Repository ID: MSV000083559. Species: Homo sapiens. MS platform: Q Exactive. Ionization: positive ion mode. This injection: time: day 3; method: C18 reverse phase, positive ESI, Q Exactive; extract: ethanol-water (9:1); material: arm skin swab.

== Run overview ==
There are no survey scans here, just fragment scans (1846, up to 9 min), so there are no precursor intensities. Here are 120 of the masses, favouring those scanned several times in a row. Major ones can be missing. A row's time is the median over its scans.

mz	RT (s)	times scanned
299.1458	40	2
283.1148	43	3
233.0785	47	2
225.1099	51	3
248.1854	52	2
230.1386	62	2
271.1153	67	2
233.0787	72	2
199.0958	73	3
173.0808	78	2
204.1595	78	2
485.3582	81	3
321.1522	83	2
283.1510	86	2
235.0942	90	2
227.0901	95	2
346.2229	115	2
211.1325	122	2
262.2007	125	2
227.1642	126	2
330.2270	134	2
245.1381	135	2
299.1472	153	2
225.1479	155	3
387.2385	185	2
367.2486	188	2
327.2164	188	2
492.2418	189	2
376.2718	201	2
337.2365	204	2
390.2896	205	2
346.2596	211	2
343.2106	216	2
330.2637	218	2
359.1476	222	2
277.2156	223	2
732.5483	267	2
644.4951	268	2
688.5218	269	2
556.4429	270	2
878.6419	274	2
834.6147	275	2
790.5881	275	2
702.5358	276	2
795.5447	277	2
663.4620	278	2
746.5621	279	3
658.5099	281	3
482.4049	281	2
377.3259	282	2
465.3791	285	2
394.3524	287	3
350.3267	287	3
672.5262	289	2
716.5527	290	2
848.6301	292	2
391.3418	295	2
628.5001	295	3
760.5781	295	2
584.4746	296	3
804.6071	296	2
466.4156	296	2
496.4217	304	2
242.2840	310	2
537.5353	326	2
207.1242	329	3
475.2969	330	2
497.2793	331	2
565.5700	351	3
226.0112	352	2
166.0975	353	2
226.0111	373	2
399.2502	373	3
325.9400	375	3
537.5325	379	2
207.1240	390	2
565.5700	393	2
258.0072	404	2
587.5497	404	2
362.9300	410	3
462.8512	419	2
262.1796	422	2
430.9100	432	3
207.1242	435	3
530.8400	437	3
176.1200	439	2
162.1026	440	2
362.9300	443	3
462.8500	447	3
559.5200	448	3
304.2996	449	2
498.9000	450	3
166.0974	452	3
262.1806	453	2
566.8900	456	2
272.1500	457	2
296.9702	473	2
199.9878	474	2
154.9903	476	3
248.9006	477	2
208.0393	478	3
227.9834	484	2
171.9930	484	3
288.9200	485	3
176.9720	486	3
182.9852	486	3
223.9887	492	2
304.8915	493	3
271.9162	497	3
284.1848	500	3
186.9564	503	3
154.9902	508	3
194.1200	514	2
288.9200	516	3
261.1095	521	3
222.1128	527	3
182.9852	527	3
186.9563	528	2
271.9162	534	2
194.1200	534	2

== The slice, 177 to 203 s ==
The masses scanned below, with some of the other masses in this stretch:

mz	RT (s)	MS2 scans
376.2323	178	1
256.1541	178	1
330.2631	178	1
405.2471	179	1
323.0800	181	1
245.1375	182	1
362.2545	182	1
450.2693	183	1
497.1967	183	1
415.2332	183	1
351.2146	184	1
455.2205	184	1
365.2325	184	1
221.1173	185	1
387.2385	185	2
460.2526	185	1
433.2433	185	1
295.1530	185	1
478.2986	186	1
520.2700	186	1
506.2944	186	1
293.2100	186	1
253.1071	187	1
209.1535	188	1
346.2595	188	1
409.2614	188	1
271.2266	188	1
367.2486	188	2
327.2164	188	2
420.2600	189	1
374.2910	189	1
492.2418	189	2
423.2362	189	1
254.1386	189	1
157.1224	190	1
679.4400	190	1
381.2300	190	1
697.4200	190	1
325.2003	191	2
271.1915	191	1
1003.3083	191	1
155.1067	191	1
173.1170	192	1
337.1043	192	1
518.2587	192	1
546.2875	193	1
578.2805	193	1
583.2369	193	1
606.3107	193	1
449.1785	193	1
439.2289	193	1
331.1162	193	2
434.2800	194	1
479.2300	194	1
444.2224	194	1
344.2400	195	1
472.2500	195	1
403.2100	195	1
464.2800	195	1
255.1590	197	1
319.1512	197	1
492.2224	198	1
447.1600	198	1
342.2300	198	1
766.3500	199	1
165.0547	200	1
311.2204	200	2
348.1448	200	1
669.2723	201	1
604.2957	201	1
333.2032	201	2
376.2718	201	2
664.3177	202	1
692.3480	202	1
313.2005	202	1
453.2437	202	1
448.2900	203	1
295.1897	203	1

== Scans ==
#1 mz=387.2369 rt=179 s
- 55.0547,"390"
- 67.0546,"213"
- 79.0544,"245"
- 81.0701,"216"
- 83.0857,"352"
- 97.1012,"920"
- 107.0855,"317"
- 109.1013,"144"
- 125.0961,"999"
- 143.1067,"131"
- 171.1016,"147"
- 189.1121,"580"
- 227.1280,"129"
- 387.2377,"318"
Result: Composition C20H35O7+; not identified further. Estimated probability 1.00.
Assigned peaks:
m/z 55.0547 C4H7+
m/z 67.0546 C5H7+
m/z 79.0544 C6H7+
m/z 81.0701 C6H9+
m/z 83.0857 C6H11+
m/z 97.1012 C7H13+
m/z 107.0855 C8H11+
m/z 109.1013 C8H13+
m/z 125.0961 C8H13O+
m/z 143.1067 C8H15O2+
m/z 171.1016 C9H15O3+
m/z 189.1121 C9H17O4+
m/z 227.1280 C12H19O4+
m/z 387.2377 C20H35O7+ precursor

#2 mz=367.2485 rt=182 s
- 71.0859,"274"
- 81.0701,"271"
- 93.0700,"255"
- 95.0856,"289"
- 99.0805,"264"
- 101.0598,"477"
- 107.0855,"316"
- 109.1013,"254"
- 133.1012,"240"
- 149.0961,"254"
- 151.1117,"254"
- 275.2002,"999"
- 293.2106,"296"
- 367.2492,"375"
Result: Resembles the [M+H-H2O]+ spectrum of FA 18:2;O3 (m/z 311.2217); the precursor differs by +C3H4O. That gives C21H35O5+. The link is tentative.
Assigned peaks:
m/z 81.0701 C6H9+
m/z 93.0700 C7H9+
m/z 95.0856 C7H11+
m/z 107.0855 C8H11+
m/z 109.1013 C8H13+
m/z 133.1012 C10H13+
m/z 149.0961 C10H13O+
m/z 151.1117 C10H15O+
m/z 275.2002 C18H27O2+
m/z 293.2106 C18H29O3+
m/z 367.2492 C21H35O5+ precursor

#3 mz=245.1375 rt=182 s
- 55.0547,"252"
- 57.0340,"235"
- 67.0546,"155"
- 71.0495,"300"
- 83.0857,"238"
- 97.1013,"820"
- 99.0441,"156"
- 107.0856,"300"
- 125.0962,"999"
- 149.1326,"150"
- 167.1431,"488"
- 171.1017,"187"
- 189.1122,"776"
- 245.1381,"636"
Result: Composition C12H21O5+; not identified further. Estimated probability 1.00.
Assigned peaks:
m/z 55.0547 C4H7+
m/z 57.0340 C3H5O+
m/z 67.0546 C5H7+
m/z 71.0495 C4H7O+
m/z 83.0857 C6H11+
m/z 97.1013 C7H13+
m/z 99.0441 C5H7O2+
m/z 107.0856 C8H11+
m/z 125.0962 C8H13O+
m/z 149.1326 C11H17+
m/z 167.1431 C11H19O+
m/z 171.1017 C9H15O3+
m/z 189.1122 C9H17O4+
m/z 245.1381 C12H21O5+ precursor

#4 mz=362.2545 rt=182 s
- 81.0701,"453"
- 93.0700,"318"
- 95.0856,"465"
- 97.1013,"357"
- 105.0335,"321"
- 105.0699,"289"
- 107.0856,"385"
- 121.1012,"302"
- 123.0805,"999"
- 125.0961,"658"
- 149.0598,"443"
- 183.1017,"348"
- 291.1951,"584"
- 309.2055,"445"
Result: Likely formula C18H32O6 ([M+NH4]+, ion C18H36NO6+). Estimated probability 0.97.
Assigned peaks:
m/z 81.0701 C6H9+
m/z 93.0700 C7H9+
m/z 95.0856 C7H11+
m/z 97.1013 C7H13+
m/z 105.0335 C7H5O+
m/z 105.0699 C8H9+
m/z 107.0856 C8H11+
m/z 121.1012 C9H13+
m/z 123.0805 C8H11O+
m/z 125.0961 C8H13O+
m/z 149.0598 C9H9O2+
m/z 183.1017 C10H15O3+
m/z 291.1951 C18H27O3+
m/z 309.2055 C18H29O4+

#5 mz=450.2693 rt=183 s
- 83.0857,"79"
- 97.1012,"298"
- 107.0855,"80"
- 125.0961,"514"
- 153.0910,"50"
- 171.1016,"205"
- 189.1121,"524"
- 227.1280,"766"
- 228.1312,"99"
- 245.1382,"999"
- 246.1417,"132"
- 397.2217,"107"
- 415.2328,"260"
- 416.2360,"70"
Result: Ion formula probably C21H40NO9+.
Assigned peaks:
m/z 83.0857 C6H11+
m/z 97.1012 C7H13+
m/z 107.0855 C8H11+
m/z 125.0961 C8H13O+
m/z 153.0910 C9H13O2+
m/z 171.1016 C9H15O3+
m/z 189.1121 C9H17O4+
m/z 227.1280 C12H19O4+
m/z 245.1382 C12H21O5+
m/z 397.2217 C21H33O7+
m/z 415.2328 C21H35O8+

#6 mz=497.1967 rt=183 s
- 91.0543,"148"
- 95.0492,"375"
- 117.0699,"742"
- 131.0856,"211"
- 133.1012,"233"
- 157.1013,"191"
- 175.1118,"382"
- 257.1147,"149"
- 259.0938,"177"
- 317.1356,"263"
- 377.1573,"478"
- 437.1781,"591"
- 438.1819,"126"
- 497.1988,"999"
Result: Likely formula C22H34O11 ([M+Na]+, ion C22H34NaO11+). Estimated probability 0.96.
Assigned peaks:
m/z 91.0543 C7H7+
m/z 95.0492 C6H7O+
m/z 117.0699 C9H9+
m/z 131.0856 C10H11+
m/z 133.1012 C10H13+
m/z 157.1013 C12H13+
m/z 175.1118 C12H15O+
m/z 257.1147 C14H18NaO3+
m/z 259.0938 C13H16NaO4+
m/z 317.1356 C16H22NaO5+
m/z 437.1781 C20H30NaO9+
m/z 497.1988 C22H34NaO11+ precursor

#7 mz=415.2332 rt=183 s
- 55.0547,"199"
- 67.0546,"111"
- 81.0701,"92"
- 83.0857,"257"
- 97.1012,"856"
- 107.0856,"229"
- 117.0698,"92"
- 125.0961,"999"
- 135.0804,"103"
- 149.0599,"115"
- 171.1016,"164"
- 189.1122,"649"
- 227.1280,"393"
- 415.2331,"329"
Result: Composition C21H35O8+; not identified further. Estimated probability 0.94.
Assigned peaks:
m/z 55.0547 C4H7+
m/z 67.0546 C5H7+
m/z 81.0701 C6H9+
m/z 83.0857 C6H11+
m/z 97.1012 C7H13+
m/z 107.0856 C8H11+
m/z 117.0698 C9H9+
m/z 125.0961 C8H13O+
m/z 135.0804 C9H11O+
m/z 149.0599 C9H9O2+
m/z 171.1016 C9H15O3+
m/z 189.1122 C9H17O4+
m/z 227.1280 C12H19O4+
m/z 415.2331 C21H35O8+ precursor

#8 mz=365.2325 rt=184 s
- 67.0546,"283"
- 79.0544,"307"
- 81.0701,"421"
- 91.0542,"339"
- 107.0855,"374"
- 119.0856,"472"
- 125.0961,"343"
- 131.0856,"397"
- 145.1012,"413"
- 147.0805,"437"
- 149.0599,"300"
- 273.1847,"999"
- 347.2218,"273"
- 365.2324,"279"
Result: Composition C21H33O5+; not identified further. Estimated probability 1.00.
Assigned peaks:
m/z 67.0546 C5H7+
m/z 79.0544 C6H7+
m/z 81.0701 C6H9+
m/z 91.0542 C7H7+
m/z 107.0855 C8H11+
m/z 119.0856 C9H11+
m/z 125.0961 C8H13O+
m/z 131.0856 C10H11+
m/z 145.1012 C11H13+
m/z 147.0805 C10H11O+
m/z 149.0599 C9H9O2+
m/z 273.1847 C18H25O2+
m/z 347.2218 C21H31O4+
m/z 365.2324 C21H33O5+ precursor

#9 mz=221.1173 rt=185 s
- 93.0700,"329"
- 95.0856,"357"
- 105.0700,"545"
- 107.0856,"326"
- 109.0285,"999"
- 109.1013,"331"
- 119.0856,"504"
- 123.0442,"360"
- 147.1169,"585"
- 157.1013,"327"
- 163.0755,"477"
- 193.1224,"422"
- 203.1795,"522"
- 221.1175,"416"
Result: Composition C13H17O3+; not identified further. Estimated probability 1.00.
Candidates for C13H18O4 [M+H-H2O]+, with the chance of each:
0.37 8-(5-formylfuran-2-yl)octanoic acid, O=Cc1ccc(CCCCCCCC(=O)O)o1
0.63 none of these
Assigned peaks:
m/z 93.0700 C7H9+
m/z 95.0856 C7H11+
m/z 105.0700 C8H9+
m/z 107.0856 C8H11+
m/z 109.0285 C6H5O2+
m/z 109.1013 C8H13+
m/z 119.0856 C9H11+
m/z 123.0442 C7H7O2+
m/z 147.1169 C11H15+
m/z 157.1013 C12H13+
m/z 163.0755 C10H11O2+
m/z 193.1224 C12H17O2+
m/z 221.1175 C13H17O3+ precursor

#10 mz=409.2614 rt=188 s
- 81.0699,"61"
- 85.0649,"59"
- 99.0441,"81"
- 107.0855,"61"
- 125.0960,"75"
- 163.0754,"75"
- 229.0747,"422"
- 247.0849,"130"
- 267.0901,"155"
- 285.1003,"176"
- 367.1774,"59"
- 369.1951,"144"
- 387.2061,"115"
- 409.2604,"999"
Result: Low-mass fragments fit 107.0855 C8H11+, 81.0699 C6H9+.

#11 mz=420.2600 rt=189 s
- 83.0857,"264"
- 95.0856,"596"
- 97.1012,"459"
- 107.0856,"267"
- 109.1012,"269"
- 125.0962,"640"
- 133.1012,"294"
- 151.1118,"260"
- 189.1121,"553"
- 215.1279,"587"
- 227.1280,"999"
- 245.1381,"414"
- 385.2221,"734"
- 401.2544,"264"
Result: Ion formula probably C20H38NO8+.
Assigned peaks:
m/z 83.0857 C6H11+
m/z 95.0856 C7H11+
m/z 97.1012 C7H13+
m/z 107.0856 C8H11+
m/z 109.1012 C8H13+
m/z 125.0962 C8H13O+
m/z 133.1012 C10H13+
m/z 151.1118 C10H15O+
m/z 189.1121 C9H17O4+
m/z 215.1279 C11H19O4+
m/z 227.1280 C12H19O4+
m/z 245.1381 C12H21O5+
m/z 385.2221 C20H33O7+

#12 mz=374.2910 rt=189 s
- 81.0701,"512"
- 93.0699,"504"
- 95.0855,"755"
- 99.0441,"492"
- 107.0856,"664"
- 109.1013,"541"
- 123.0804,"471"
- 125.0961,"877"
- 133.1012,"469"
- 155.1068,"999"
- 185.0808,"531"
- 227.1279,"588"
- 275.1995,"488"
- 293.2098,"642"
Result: Ion formula probably C20H40NO5+. Estimated probability 0.56.
Assigned peaks:
m/z 81.0701 C6H9+
m/z 93.0699 C7H9+
m/z 95.0855 C7H11+
m/z 99.0441 C5H7O2+
m/z 107.0856 C8H11+
m/z 109.1013 C8H13+
m/z 123.0804 C8H11O+
m/z 125.0961 C8H13O+
m/z 133.1012 C10H13+
m/z 155.1068 C9H15O2+
m/z 185.0808 C9H13O4+
m/z 275.1995 C18H27O2+
m/z 293.2098 C18H29O3+

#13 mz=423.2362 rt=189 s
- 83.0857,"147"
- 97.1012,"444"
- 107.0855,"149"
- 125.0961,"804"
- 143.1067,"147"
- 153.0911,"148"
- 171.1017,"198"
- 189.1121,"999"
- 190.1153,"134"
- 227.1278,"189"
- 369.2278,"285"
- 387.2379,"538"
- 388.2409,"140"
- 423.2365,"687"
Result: Likely formula C21H36O7 ([M+Na]+, ion C21H36NaO7+). A better scan would help confirm this. Estimated probability 0.72.
Assigned peaks:
m/z 83.0857 C6H11+
m/z 97.1012 C7H13+
m/z 107.0855 C8H11+
m/z 125.0961 C8H13O+
m/z 143.1067 C8H15O2+
m/z 153.0911 C9H13O2+
m/z 171.1017 C9H15O3+
m/z 189.1121 C9H17O4+
m/z 227.1278 C12H19O4+
m/z 369.2278 C20H33O6+
m/z 423.2365 C21H36NaO7+ precursor

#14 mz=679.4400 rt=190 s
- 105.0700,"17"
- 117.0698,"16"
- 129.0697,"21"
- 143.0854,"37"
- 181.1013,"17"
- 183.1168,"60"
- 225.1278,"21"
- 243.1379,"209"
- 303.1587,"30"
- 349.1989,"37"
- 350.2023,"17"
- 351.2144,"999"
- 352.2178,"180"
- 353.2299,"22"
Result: Tentative formulas, best first: C38H63O10+, score 0.20; C36H64NaO10+, score 0.11.

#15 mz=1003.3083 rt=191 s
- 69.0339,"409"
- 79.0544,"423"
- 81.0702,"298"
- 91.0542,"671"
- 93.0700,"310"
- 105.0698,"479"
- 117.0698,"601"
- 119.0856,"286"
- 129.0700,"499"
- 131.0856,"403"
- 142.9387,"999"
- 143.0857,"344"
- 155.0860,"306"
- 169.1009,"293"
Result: Low-mass fragments fit 169.1009 C13H13+, 155.0860 C12H11+, 143.0857 C11H11+, 131.0856 C10H11+, 129.0700 C10H9+, 119.0856 C9H11+, 117.0698 C9H9+, 105.0698 C8H9+, 93.0700 C7H9+, 91.0542 C7H7+, 81.0702 C6H9+, 79.0544 C6H7+, 69.0339 C4H5O+. Possible markers: 91.0542 (benzyl or tropylium).

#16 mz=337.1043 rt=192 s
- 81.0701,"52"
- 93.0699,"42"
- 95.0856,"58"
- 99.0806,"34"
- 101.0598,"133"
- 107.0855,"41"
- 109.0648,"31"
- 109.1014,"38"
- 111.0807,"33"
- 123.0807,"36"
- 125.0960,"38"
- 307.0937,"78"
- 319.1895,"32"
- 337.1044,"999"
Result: Ion formula probably C15H22KO6+. A better scan would help confirm this. Estimated probability 0.84.
Assigned peaks:
m/z 81.0701 C6H9+
m/z 93.0699 C7H9+
m/z 95.0856 C7H11+
m/z 99.0806 C6H11O+
m/z 101.0598 C5H9O2+
m/z 107.0855 C8H11+
m/z 109.0648 C7H9O+
m/z 109.1014 C8H13+
m/z 111.0807 C7H11O+
m/z 123.0807 C8H11O+
m/z 125.0960 C8H13O+
m/z 307.0937 C14H20KO5+
m/z 337.1044 C15H22KO6+ precursor

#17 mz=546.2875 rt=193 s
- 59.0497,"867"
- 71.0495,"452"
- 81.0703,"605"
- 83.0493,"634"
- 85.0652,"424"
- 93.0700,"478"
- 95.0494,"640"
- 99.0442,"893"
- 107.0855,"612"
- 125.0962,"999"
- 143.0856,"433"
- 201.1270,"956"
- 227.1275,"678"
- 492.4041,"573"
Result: Ion formula probably C26H44NO11+. The call may need more than this one scan. Estimated probability 0.60.
Assigned peaks:
m/z 59.0497 C3H7O+
m/z 71.0495 C4H7O+
m/z 81.0703 C6H9+
m/z 83.0493 C5H7O+
m/z 85.0652 C5H9O+
m/z 93.0700 C7H9+
m/z 95.0494 C6H7O+
m/z 99.0442 C5H7O2+
m/z 107.0855 C8H11+
m/z 125.0962 C8H13O+
m/z 143.0856 C11H11+
m/z 201.1270 C14H17O+
m/z 227.1275 C12H19O4+

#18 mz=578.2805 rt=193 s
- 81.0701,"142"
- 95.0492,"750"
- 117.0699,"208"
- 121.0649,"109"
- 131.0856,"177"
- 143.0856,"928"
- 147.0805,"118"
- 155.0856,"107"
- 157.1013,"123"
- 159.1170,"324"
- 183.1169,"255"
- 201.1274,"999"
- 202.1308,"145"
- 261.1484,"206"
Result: Likely formula C26H40O13 ([M+NH4]+, ion C26H44NO13+). Estimated probability 0.88.
Assigned peaks:
m/z 81.0701 C6H9+
m/z 95.0492 C6H7O+
m/z 117.0699 C9H9+
m/z 121.0649 C8H9O+
m/z 131.0856 C10H11+
m/z 143.0856 C11H11+
m/z 147.0805 C10H11O+
m/z 155.0856 C12H11+
m/z 157.1013 C12H13+
m/z 159.1170 C12H15+
m/z 183.1169 C14H15+
m/z 201.1274 C14H17O+
m/z 261.1484 C16H21O3+

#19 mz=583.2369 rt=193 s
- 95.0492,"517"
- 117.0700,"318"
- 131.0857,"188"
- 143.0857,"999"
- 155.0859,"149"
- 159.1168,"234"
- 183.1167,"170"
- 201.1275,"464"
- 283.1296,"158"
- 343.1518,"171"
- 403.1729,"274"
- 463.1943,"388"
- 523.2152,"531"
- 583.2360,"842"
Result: Elutes with scan 18, and the two masses fit one molecule, C26H40O13, as [M+NH4]+ there and [M+Na]+ here. The ion is then C26H40NaO13+.
Assigned peaks:
m/z 95.0492 C6H7O+
m/z 117.0700 C9H9+
m/z 131.0857 C10H11+
m/z 143.0857 C11H11+
m/z 155.0859 C12H11+
m/z 159.1168 C12H15+
m/z 183.1167 C14H15+
m/z 201.1275 C14H17O+
m/z 283.1296 C16H20NaO3+
m/z 343.1518 C18H24NaO5+
m/z 403.1729 C20H28NaO7+
m/z 523.2152 C24H36NaO11+
m/z 583.2360 C26H40NaO13+ precursor

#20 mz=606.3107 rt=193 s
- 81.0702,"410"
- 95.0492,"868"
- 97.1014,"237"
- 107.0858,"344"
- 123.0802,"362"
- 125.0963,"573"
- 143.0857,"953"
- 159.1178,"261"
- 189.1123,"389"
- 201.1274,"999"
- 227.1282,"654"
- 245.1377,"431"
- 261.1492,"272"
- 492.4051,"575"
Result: Tentative formulas, best first: C28H48NO13+, score 0.32. Low-mass fragments fit 159.1178 C12H15+, 143.0857 C11H11+, 107.0858 C8H11+, 97.1014 C7H13+, 81.0702 C6H9+.

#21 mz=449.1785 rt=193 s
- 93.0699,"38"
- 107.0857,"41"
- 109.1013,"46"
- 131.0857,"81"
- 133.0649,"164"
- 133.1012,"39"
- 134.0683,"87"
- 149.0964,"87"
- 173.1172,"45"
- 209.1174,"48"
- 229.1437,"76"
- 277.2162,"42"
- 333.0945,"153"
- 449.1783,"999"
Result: Ion formula probably C21H30NaO9+. This ion alone may not settle the call. Estimated probability 0.71.
Assigned peaks:
m/z 93.0699 C7H9+
m/z 107.0857 C8H11+
m/z 109.1013 C8H13+
m/z 131.0857 C10H11+
m/z 133.0649 C9H9O+
m/z 133.1012 C10H13+
m/z 149.0964 C10H13O+
m/z 173.1172 C9H17O3+
m/z 209.1174 C12H17O3+
m/z 229.1437 C12H21O4+
m/z 277.2162 C18H29O2+
m/z 333.0945 C15H18NaO7+
m/z 449.1783 C21H30NaO9+ precursor

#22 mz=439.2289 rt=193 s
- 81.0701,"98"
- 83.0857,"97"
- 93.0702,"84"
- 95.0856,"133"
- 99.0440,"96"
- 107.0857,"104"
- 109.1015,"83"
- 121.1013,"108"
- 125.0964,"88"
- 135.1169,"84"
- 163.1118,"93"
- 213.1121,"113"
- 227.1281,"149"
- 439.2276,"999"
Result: Likely formula C21H36O8 ([M+Na]+, ion C21H36NaO8+). A better scan would help confirm this. Estimated probability 0.90.
Assigned peaks:
m/z 81.0701 C6H9+
m/z 83.0857 C6H11+
m/z 93.0702 C7H9+
m/z 95.0856 C7H11+
m/z 99.0440 C5H7O2+
m/z 107.0857 C8H11+
m/z 109.1015 C8H13+
m/z 121.1013 C9H13+
m/z 125.0964 C8H13O+
m/z 135.1169 C10H15+
m/z 163.1118 C11H15O+
m/z 213.1121 C11H17O4+
m/z 227.1281 C12H19O4+
m/z 439.2276 C21H36NaO8+ precursor

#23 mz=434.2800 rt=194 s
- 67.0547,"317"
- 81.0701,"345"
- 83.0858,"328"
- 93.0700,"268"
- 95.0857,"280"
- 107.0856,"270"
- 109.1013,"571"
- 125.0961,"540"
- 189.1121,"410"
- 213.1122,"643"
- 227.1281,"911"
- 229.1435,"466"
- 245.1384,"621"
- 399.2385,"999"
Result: Low-mass fragments fit 109.1013 C8H13+, 107.0856 C8H11+, 95.0857 C7H11+, 93.0700 C7H9+, 83.0858 C6H11+, 81.0701 C6H9+, 67.0547 C5H7+.

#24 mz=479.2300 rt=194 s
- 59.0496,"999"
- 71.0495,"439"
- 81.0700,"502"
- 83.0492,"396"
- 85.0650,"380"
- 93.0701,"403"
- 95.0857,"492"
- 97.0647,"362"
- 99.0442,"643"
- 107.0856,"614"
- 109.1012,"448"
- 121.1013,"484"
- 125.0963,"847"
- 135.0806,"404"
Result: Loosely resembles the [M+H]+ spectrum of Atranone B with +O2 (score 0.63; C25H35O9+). Tentative formulas, best first: C25H35O9+, score 0.16. Low-mass fragments fit 121.1013 C9H13+, 109.1012 C8H13+, 107.0856 C8H11+, 95.0857 C7H11+, 93.0701 C7H9+, 81.0700 C6H9+, 71.0495 C4H7O+, 59.0496 C3H7O+.

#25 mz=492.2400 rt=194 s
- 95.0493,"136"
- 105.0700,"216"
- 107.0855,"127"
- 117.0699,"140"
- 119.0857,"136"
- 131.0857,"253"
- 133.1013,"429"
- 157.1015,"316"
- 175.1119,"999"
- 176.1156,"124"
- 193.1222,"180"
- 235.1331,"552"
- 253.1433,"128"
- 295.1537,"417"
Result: Likely formula C22H34O11 ([M+NH4]+, ion C22H38NO11+). Estimated probability 0.96.
Assigned peaks:
m/z 95.0493 C6H7O+
m/z 105.0700 C8H9+
m/z 107.0855 C8H11+
m/z 117.0699 C9H9+
m/z 119.0857 C9H11+
m/z 131.0857 C10H11+
m/z 133.1013 C10H13+
m/z 157.1015 C12H13+
m/z 175.1119 C12H15O+
m/z 193.1222 C12H17O2+
m/z 235.1331 C14H19O3+
m/z 253.1433 C14H21O4+
m/z 295.1537 C16H23O5+

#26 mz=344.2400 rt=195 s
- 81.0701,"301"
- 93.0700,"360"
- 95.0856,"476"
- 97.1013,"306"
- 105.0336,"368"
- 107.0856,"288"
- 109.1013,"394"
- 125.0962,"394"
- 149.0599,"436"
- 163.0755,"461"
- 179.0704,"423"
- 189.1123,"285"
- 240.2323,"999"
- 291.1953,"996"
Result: Low-mass fragments fit 109.1013 C8H13+, 107.0856 C8H11+, 97.1013 C7H13+, 95.0856 C7H11+, 93.0700 C7H9+, 81.0701 C6H9+.

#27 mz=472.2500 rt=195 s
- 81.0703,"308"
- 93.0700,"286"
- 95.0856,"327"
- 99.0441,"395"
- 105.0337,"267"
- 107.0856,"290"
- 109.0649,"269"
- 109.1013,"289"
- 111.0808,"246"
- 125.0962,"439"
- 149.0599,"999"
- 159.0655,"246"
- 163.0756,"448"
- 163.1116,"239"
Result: Ion formula probably C21H39NNaO9+. This ion alone may not settle the call. Estimated probability 0.70.
Assigned peaks:
m/z 81.0703 C6H9+
m/z 93.0700 C7H9+
m/z 95.0856 C7H11+
m/z 99.0441 C5H7O2+
m/z 105.0337 C7H5O+
m/z 107.0856 C8H11+
m/z 109.0649 C7H9O+
m/z 109.1013 C8H13+
m/z 111.0808 C7H11O+
m/z 125.0962 C8H13O+
m/z 149.0599 C9H9O2+
m/z 159.0655 C7H11O4+
m/z 163.0756 C10H11O2+
m/z 163.1116 C11H15O+

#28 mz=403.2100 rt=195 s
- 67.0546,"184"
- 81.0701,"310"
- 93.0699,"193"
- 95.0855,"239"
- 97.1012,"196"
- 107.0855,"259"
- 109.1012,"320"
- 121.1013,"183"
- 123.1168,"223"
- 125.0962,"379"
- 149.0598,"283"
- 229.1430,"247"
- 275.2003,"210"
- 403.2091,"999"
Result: A weak lead: MG 18:5;O2, C21H32O6, [M+Na]+. This ion alone may not settle the call. Estimated probability 0.61.
Assigned peaks:
m/z 67.0546 C5H7+
m/z 81.0701 C6H9+
m/z 93.0699 C7H9+
m/z 95.0855 C7H11+
m/z 97.1012 C7H13+
m/z 107.0855 C8H11+
m/z 109.1012 C8H13+
m/z 121.1013 C9H13+
m/z 123.1168 C9H15+
m/z 125.0962 C8H13O+
m/z 149.0598 C9H9O2+
m/z 229.1430 C12H21O4+
m/z 275.2003 C18H27O2+
m/z 403.2091 C21H32NaO6+ precursor

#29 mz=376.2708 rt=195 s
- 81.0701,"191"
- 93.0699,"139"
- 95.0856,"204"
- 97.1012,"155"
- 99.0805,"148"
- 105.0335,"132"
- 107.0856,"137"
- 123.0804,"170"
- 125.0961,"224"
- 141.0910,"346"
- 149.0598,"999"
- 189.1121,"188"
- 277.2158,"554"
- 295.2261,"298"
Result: Likely formula C19H34O6 ([M+NH4]+, ion C19H38NO6+). Estimated probability 0.73.
Assigned peaks:
m/z 81.0701 C6H9+
m/z 93.0699 C7H9+
m/z 95.0856 C7H11+
m/z 97.1012 C7H13+
m/z 99.0805 C6H11O+
m/z 105.0335 C7H5O+
m/z 107.0856 C8H11+
m/z 123.0804 C8H11O+
m/z 125.0961 C8H13O+
m/z 141.0910 C8H13O2+
m/z 149.0598 C9H9O2+
m/z 189.1121 C9H17O4+
m/z 277.2158 C18H29O2+
m/z 295.2261 C18H31O3+

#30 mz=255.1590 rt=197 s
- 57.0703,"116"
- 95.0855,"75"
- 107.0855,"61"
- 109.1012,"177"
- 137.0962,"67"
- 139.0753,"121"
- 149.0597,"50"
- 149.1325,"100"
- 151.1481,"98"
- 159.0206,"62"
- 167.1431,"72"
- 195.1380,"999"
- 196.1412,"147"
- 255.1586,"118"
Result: Likely formula C14H22O4 ([M+H]+, ion C14H23O4+). Estimated probability 0.88.
Assigned peaks:
m/z 57.0703 C4H9+
m/z 95.0855 C7H11+
m/z 107.0855 C8H11+
m/z 109.1012 C8H13+
m/z 137.0962 C9H13O+
m/z 139.0753 C8H11O2+
m/z 149.1325 C11H17+
m/z 151.1481 C11H19+
m/z 167.1431 C11H19O+
m/z 195.1380 C12H19O2+
m/z 255.1586 C14H23O4+ precursor

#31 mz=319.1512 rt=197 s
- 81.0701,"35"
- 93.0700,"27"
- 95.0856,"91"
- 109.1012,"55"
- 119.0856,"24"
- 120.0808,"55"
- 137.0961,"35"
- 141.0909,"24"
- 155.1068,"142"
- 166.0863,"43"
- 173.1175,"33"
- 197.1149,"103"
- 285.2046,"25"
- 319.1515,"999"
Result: Low-mass fragments fit 120.0808 C8H10N+, 119.0856 C9H11+, 109.1012 C8H13+, 95.0856 C7H11+, 93.0700 C7H9+, 81.0701 C6H9+. Possible markers: 120.0808 (phenylalanine immonium).

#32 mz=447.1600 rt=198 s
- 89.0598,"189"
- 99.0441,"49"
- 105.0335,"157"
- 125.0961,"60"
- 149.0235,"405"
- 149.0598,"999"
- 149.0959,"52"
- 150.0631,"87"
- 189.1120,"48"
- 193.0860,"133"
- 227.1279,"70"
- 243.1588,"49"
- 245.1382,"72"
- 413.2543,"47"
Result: Tentative formulas, best first: C18H27N2O11+, score 0.25. Low-mass fragments fit 89.0598 C4H9O2+. Possible markers: 89.0598 (polyethylene glycol unit).

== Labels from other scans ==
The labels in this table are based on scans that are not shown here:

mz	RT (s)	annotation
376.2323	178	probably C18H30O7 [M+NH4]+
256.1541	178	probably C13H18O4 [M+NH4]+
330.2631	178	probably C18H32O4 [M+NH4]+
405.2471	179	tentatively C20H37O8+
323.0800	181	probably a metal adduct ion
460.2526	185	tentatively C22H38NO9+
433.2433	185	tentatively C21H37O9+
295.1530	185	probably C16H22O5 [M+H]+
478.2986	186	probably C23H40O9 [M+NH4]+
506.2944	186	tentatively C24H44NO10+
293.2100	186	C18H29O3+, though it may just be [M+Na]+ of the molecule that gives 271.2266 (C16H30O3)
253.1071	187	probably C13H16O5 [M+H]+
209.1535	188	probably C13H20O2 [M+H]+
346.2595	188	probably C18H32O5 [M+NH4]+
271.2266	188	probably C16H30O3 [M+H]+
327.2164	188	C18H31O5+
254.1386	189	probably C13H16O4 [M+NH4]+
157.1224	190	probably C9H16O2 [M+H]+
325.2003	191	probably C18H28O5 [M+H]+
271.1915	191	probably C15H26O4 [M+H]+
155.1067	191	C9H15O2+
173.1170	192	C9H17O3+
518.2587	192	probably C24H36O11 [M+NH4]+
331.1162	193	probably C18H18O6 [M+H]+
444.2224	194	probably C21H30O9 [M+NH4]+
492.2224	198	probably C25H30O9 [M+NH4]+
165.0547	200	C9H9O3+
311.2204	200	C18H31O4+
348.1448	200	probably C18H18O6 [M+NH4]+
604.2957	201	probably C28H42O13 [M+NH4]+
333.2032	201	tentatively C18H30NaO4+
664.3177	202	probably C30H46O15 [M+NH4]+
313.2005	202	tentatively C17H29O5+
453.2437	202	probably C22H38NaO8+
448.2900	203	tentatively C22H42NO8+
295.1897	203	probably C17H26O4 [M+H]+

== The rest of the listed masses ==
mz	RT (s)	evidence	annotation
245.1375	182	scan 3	C12H21O5+
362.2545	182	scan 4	probably C18H32O6 [M+NH4]+
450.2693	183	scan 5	tentatively C21H40NO9+
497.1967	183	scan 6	probably C22H34O11 [M+Na]+
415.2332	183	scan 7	C21H35O8+
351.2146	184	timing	probably [M+Na]+ of the molecule that gives 346.2595 (C18H32O5)
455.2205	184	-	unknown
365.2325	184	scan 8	C21H33O5+
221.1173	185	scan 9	C13H17O3+
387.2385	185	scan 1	C20H35O7+
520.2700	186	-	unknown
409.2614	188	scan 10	unknown
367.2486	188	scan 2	C21H35O5+
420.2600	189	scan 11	tentatively C20H38NO8+
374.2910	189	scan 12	tentatively C20H40NO5+
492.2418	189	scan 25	probably C22H34O11 [M+NH4]+
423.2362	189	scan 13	probably C21H36O7 [M+Na]+
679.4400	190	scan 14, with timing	probably [2M+Na]+ of the molecule that gives 346.2595 (C18H32O5)
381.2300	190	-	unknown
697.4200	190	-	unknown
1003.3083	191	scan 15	unknown
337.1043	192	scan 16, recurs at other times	tentatively C15H22KO6+ (perhaps background, or a peak's tail)
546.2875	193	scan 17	tentatively C26H44NO11+
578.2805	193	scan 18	probably C26H40O13 [M+NH4]+
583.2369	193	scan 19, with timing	probably [M+Na]+ of the molecule that gives 578.2805 (C26H40O13)
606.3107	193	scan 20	unknown
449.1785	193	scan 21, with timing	probably [M+Na]+ of the molecule that gives 444.2224 (C21H30O9)
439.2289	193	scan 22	probably C21H36O8 [M+Na]+
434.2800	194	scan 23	unknown
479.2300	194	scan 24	unknown
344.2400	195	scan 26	unknown
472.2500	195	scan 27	tentatively C21H39NNaO9+
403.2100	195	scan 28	tentatively MG 18:5;O2, C21H32O6 [M+Na]+
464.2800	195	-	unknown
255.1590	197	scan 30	probably C14H22O4 [M+H]+
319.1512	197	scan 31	unknown
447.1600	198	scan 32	unknown
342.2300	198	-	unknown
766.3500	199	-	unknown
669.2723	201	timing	probably [M+Na]+ of the molecule that gives 664.3177 (C30H46O15)
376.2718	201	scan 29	probably C19H34O6 [M+NH4]+
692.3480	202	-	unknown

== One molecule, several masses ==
- At 188 s, 3 masses probably come from one molecule, C18H32O5: 346.2595 [M+NH4]+, 351.2146 [M+Na]+ and 679.4400 [2M+Na]+.
- At 193 s, 2 masses probably come from one molecule, C26H40O13: 578.2805 [M+NH4]+ and 583.2369 [M+Na]+.
- At 194 s, 2 masses probably come from one molecule, C21H30O9: 444.2224 [M+NH4]+ and 449.1785 [M+Na]+.
- At 202 s, 2 masses probably come from one molecule, C30H46O15: 664.3177 [M+NH4]+ and 669.2723 [M+Na]+.